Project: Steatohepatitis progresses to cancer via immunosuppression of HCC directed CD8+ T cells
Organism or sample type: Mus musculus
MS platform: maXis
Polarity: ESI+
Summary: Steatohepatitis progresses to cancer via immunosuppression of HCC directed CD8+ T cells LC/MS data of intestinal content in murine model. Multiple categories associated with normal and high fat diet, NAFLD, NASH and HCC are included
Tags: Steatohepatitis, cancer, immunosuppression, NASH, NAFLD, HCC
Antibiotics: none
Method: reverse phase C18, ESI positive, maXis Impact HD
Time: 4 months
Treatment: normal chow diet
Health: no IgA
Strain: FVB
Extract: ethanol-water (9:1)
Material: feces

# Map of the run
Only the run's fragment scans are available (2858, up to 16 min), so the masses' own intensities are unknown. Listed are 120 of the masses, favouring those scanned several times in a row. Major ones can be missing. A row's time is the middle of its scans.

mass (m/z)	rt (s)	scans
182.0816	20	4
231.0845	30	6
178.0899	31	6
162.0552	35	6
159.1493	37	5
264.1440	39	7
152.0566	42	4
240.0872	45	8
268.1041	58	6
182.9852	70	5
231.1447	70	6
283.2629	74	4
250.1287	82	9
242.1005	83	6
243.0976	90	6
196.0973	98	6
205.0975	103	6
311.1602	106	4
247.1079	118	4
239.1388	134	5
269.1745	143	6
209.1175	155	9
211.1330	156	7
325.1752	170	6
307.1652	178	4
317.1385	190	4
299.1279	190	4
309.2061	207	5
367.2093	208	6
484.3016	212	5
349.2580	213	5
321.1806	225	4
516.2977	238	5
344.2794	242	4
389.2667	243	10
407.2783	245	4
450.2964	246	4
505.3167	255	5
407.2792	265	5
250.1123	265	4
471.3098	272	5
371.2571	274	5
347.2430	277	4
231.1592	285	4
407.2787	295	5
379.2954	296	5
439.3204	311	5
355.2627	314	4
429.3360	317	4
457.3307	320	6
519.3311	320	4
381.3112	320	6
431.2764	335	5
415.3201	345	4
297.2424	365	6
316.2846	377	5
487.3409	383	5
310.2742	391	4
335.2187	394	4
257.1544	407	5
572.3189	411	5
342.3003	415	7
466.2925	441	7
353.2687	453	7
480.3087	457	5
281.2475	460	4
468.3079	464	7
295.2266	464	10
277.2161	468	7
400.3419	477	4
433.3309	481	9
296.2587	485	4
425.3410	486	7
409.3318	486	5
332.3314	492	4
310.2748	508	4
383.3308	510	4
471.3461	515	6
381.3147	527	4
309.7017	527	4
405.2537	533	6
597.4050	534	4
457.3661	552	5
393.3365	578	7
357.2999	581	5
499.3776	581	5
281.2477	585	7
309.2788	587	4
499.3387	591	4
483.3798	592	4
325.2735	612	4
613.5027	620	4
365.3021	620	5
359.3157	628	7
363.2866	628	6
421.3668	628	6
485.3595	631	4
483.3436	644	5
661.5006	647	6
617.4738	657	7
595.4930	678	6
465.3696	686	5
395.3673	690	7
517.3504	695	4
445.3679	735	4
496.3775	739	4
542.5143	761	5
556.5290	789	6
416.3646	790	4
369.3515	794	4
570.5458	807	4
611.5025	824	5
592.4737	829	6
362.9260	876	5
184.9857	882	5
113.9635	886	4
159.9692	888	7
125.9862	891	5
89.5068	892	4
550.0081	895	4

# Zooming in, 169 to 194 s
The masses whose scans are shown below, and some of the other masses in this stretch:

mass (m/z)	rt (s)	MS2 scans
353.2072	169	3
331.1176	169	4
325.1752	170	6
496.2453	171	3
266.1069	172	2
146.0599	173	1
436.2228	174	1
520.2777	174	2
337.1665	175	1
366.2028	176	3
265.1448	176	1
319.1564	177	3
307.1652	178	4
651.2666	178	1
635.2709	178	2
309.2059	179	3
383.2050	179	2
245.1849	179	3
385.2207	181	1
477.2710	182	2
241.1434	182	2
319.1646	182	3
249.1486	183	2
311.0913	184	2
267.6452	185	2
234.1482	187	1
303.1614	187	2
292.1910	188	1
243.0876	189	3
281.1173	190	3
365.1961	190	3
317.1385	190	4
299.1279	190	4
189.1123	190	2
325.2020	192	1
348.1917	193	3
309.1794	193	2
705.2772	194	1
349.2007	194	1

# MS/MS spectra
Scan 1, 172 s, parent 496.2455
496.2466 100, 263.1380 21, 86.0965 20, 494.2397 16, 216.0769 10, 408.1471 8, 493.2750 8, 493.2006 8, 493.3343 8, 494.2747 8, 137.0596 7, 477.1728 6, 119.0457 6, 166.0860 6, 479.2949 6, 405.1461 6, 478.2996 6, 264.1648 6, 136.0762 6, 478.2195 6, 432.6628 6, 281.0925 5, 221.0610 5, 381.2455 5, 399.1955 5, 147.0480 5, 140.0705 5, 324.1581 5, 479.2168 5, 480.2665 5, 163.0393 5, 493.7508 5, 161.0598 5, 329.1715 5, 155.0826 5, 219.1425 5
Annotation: Small ions: 140.0705 C7H10NO2+, 136.0762 C8H10NO+, 86.0965 C5H12N+. Often a marker: 136.0762 (tyrosine immonium), 86.0965 (leucine or isoleucine immonium); isomers are possible.

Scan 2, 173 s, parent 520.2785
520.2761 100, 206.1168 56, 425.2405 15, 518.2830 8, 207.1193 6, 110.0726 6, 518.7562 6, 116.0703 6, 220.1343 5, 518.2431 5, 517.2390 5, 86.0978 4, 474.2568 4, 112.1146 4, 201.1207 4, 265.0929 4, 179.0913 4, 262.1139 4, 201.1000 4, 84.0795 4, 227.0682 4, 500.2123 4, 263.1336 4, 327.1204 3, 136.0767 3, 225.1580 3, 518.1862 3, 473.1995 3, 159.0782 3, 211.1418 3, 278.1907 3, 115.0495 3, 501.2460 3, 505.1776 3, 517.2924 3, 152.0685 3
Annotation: Small ions: 116.0703 C5H10NO2+, 115.0495 C4H7N2O2+.

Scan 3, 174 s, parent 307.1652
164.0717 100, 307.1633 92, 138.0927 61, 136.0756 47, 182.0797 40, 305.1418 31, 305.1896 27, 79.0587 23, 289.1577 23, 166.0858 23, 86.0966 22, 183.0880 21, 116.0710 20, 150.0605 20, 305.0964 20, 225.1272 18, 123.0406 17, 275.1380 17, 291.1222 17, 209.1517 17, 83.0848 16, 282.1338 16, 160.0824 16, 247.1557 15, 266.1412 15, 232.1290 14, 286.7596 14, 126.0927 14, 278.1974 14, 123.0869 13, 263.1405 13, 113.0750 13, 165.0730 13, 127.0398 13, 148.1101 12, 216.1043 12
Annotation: Precursor loses CH4O to 275.1380. Small ions: 136.0756 C8H10NO+, 116.0710 C5H10NO2+, 86.0966 C5H12N+. Often a marker: 136.0756 (tyrosine immonium), 86.0966 (leucine or isoleucine immonium); isomers are possible.

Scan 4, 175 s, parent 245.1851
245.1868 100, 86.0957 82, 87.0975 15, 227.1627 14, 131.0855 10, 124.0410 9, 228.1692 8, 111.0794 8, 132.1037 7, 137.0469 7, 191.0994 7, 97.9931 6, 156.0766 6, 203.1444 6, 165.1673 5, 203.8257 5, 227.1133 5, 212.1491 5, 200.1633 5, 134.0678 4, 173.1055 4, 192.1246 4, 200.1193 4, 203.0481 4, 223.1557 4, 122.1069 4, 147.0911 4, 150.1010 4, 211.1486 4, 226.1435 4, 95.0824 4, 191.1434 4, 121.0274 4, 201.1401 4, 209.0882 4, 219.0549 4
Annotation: Likely formula C12H24N2O3 ([M+H]+, ion C12H25N2O3+). Likely class: Carboxylic acids and derivatives. A better scan would help confirm this.
Assigned peaks: 86.0957: C5H12N+; 121.0274: C7H5O2+; 131.0855: C10H11+; 147.0911: C9H11N2+; 245.1868: precursor
Structure candidates for C12H24N2O3 [M+H]+, most likely first: Leucylleucine, CC(C)CC(N)C(=O)NC(CC(C)C)C(=O)O: 0.20; H-Leu-Ile-OH, CCC(C)C(NC(=O)C(N)CC(C)C)C(=O)O: 0.07; H-Ile-Leu-OH, CCC(C)C(N)C(=O)NC(CC(C)C)C(=O)O: 0.03; something else: 0.70

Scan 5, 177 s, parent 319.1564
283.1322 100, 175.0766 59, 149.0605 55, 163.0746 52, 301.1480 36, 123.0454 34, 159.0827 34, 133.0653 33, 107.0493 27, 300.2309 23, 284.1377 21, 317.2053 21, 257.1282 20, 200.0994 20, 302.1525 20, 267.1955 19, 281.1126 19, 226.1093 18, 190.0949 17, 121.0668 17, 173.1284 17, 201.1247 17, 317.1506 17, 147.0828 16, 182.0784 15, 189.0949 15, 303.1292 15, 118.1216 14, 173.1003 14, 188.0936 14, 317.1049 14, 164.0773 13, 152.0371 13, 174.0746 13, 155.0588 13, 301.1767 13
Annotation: Small ions: 107.0493 C7H7O+.

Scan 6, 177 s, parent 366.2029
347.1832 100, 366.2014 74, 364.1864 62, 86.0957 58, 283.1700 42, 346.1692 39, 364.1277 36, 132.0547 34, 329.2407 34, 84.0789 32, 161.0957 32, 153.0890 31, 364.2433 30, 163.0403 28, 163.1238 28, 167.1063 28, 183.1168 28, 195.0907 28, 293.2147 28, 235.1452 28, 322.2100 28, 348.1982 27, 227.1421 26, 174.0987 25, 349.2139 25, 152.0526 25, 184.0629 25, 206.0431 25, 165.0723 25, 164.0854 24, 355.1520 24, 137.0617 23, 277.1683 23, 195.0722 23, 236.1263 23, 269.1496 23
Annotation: Tentative composition C18H28N3O5+. A better scan would help confirm this.

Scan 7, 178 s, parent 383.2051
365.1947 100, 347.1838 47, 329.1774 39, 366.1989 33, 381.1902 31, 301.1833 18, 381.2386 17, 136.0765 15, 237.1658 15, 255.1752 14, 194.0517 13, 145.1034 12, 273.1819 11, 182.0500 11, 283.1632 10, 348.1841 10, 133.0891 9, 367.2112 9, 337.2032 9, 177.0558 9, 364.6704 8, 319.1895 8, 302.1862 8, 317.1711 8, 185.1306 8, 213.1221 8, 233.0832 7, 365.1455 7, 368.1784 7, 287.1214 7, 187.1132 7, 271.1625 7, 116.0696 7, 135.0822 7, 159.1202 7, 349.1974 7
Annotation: Precursor loses H2O to 365.1947, 2 H2O to 347.1838.

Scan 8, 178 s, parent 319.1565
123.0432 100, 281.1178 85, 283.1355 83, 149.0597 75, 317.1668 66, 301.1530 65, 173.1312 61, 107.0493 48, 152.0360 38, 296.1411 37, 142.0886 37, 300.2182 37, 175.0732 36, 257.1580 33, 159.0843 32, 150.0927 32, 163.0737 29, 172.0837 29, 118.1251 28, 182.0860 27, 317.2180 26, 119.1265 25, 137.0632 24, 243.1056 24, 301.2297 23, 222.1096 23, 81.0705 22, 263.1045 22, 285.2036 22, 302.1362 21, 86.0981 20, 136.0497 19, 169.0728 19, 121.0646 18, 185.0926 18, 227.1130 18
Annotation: Precursor loses 2 H2O to 283.1355. Small ions: 121.0646 C8H9O+, 107.0493 C7H7O+, 81.0705 C6H9+.

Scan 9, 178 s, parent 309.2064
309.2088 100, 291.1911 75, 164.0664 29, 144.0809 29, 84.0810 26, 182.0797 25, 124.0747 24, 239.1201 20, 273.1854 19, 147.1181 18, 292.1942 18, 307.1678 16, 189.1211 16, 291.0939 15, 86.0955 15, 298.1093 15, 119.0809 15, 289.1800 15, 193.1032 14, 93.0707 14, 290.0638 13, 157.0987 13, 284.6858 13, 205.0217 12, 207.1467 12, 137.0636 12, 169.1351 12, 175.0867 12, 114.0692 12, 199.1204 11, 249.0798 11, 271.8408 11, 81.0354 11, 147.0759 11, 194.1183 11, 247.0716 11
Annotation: Precursor loses 2 H2O to 273.1854. Small ions: 144.0809 C10H10N+, 119.0809 C4H11N2O2+, 84.0810 C5H10N+. Often a marker: 84.0810 (lysine or pipecolate immonium); isomers are possible.

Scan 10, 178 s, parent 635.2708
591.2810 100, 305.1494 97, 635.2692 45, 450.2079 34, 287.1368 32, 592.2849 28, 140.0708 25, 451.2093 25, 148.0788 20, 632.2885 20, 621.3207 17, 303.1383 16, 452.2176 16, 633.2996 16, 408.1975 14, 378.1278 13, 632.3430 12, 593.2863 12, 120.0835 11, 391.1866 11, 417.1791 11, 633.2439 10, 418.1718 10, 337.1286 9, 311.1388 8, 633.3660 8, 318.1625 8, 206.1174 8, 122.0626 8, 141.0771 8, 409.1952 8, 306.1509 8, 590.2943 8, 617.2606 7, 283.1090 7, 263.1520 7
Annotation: Tentative composition C33H39N4O9+. Likely class: Tetrapyrroles and derivatives.
Assigned peaks: 140.0708: C7H10NO2+; 206.1174: C12H16NO2+; 287.1368: C13H21NO6+•; 303.1383: C21H19O2+; 305.1494: C16H21N2O4+; 311.1388: C18H19N2O3+; 391.1866: C20H27N2O6+; 417.1791: C25H25N2O4+; 450.2079: C30H28NO3+; 452.2176: C25H30N3O5+; 591.2810: C32H39N4O7+; 617.2606: C33H37N4O8+; 635.2692: precursor

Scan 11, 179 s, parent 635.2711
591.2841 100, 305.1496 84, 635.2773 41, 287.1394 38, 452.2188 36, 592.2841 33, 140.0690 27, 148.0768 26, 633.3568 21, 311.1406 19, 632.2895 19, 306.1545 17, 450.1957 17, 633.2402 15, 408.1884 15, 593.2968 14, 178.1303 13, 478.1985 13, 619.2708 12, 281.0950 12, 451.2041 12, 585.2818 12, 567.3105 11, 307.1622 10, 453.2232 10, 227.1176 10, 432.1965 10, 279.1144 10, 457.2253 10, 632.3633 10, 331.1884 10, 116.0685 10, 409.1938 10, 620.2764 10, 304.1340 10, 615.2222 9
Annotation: Tentative composition C33H39N4O9+.
Assigned peaks: 140.0690: C5H8N4O+•; 227.1176: C14H15N2O+; 287.1394: C16H19N2O3+; 305.1496: C16H21N2O4+; 311.1406: C21H17N3+•; 450.1957: C29H26N2O3+•; 451.2041: C32H25N3+•; 452.2188: C25H30N3O5+; 635.2773: precursor

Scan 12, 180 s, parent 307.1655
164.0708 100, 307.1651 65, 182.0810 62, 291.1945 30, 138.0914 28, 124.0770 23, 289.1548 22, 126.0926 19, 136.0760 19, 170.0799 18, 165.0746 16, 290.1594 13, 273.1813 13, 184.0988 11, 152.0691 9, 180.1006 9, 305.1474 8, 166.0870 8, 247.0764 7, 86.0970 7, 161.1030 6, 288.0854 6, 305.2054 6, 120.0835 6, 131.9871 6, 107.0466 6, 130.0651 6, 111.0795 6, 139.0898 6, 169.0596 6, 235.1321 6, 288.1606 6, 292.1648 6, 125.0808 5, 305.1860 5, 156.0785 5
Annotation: Likely formula C16H22N2O4 ([M+H]+, ion C16H23N2O4+). A better scan would help confirm this.
Assigned peaks: 86.0970: C5H12N+; 111.0795: C7H11O+; 130.0651: C9H8N+; 136.0760: C8H10NO+; 138.0914: C8H12NO+; 164.0708: C9H10NO2+; 166.0870: C9H12NO2+; 182.0810: C9H12NO3+; 184.0988: C12H12N2+•; 235.1321: C14H19O3+; 289.1548: C16H21N2O3+; 307.1651: precursor

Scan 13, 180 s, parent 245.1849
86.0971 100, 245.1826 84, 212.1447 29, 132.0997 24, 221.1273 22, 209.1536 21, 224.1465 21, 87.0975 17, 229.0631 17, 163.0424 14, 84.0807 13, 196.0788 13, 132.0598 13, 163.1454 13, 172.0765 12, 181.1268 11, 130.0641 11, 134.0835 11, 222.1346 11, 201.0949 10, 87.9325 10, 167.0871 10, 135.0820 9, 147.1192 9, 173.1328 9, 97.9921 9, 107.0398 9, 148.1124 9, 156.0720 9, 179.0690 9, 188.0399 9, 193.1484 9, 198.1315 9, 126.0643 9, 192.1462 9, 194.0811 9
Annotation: Small ions: 86.0971 C5H12N+, 84.0807 C5H10N+. Often a marker: 86.0971 (leucine or isoleucine immonium); isomers are possible.

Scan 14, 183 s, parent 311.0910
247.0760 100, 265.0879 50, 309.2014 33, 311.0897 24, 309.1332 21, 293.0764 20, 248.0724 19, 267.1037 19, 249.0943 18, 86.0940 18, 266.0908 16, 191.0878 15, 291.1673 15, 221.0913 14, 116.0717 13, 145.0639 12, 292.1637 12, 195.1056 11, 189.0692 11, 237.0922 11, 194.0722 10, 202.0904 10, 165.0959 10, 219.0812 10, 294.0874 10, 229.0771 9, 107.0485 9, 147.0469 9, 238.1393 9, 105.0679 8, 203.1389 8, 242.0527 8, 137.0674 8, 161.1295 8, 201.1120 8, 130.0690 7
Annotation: The ion is C18H15O5+.

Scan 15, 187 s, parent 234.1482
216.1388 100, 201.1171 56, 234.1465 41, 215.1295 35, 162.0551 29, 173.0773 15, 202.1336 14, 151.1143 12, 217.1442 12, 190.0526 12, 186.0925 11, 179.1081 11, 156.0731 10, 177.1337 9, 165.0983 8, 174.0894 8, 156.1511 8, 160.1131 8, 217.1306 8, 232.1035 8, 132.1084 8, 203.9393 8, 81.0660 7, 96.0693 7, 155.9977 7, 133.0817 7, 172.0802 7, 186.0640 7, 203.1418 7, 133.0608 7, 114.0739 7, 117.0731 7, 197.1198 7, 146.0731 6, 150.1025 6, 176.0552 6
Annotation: The ion is C14H20NO2+.
Assigned peaks: 162.0551: C9H8NO2+; 215.1295: C14H17NO+•; 216.1388: C14H18NO+; 234.1465: precursor

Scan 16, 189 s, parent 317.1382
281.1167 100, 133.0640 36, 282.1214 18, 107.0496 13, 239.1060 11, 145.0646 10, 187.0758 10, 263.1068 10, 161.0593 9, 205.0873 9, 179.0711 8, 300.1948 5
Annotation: Likely formula C18H20O5 ([M+H]+, ion C18H21O5+).
Assigned peaks: 107.0496: C7H7O+; 133.0640: C9H9O+; 145.0646: C10H9O+; 161.0593: C10H9O2+; 179.0711: C10H11O3+; 187.0758: C12H11O2+; 239.1060: C16H15O2+; 263.1068: C18H15O2+; 281.1167: C18H17O3+

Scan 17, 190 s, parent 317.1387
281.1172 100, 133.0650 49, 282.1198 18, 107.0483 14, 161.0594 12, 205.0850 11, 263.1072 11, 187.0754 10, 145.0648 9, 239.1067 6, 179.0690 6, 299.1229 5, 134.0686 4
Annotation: Likely formula C18H20O5 ([M+H]+, ion C18H21O5+).
Assigned peaks: 107.0483: C7H7O+; 133.0650: C9H9O+; 145.0648: C10H9O+; 161.0594: C10H9O2+; 187.0754: C12H11O2+; 205.0850: C12H13O3+; 239.1067: C16H15O2+; 263.1072: C18H15O2+; 281.1172: C18H17O3+

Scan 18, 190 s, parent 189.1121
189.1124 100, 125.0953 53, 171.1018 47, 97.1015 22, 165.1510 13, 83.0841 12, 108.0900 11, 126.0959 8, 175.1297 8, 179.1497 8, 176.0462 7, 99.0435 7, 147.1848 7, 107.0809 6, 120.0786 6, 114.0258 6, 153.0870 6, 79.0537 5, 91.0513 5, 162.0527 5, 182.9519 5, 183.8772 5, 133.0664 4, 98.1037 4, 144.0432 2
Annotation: Likely formula C9H16O4 ([M+H]+, ion C9H17O4+).
Assigned peaks: 79.0537: C6H7+; 97.1015: C7H13+; 99.0435: C5H7O2+; 125.0953: C8H13O+; 171.1018: C9H15O3+; 189.1124: precursor
Structure candidates for C9H16O4 [M+H]+, most likely first: Azelaic acid, O=C(O)CCCCCCCC(=O)O: 0.16; something else: 0.84

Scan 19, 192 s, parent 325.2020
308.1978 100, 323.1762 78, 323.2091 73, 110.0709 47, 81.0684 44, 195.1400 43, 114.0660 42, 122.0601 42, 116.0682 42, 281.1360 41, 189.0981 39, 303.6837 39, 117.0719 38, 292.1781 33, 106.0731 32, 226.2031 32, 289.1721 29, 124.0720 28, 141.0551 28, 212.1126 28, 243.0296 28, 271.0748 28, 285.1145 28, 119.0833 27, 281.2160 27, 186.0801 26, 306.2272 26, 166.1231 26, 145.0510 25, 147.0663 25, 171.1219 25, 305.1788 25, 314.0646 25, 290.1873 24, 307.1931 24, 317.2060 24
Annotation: Small ions: 166.1231 C10H16NO+, 145.0510 C7H5N4+, 141.0551 C7H9O3+, 122.0601 C7H8NO+, 114.0660 C4H8N3O+, 110.0709 C5H8N3+. Often a marker: 110.0709 (histidine immonium); isomers are possible.

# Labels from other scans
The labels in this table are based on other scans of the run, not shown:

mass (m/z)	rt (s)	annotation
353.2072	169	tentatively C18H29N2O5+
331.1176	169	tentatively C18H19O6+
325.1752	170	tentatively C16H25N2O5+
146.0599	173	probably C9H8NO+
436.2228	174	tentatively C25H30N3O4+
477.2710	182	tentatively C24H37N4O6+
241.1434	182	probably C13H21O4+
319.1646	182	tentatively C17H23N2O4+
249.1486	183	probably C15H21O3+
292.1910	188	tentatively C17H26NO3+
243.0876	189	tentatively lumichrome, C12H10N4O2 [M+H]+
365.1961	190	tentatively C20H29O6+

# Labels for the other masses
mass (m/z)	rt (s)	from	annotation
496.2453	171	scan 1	no label
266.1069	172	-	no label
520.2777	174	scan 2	no label
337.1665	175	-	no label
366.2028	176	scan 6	tentatively C18H28N3O5+
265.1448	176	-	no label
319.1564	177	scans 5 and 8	no label
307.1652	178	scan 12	probably C16H22N2O4 [M+H]+
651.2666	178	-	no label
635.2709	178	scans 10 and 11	tentatively C33H39N4O9+
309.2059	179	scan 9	no label
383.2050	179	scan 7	no label
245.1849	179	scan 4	probably C12H24N2O3 [M+H]+
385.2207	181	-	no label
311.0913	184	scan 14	probably C18H15O5+
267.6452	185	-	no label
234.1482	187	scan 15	C14H20NO2+
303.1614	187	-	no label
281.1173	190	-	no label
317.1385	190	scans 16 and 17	probably C18H20O5 [M+H]+
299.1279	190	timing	probably [M+H-H2O]+ of the molecule that gives 317.1385 (C18H20O5)
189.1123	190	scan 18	probably C9H16O4 [M+H]+
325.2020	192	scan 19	no label
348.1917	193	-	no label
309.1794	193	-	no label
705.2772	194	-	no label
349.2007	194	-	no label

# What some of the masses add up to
- At 190 s, 2 masses probably come from one molecule, C18H20O5: 317.1385 [M+H]+ and 299.1279 [M+H-H2O]+.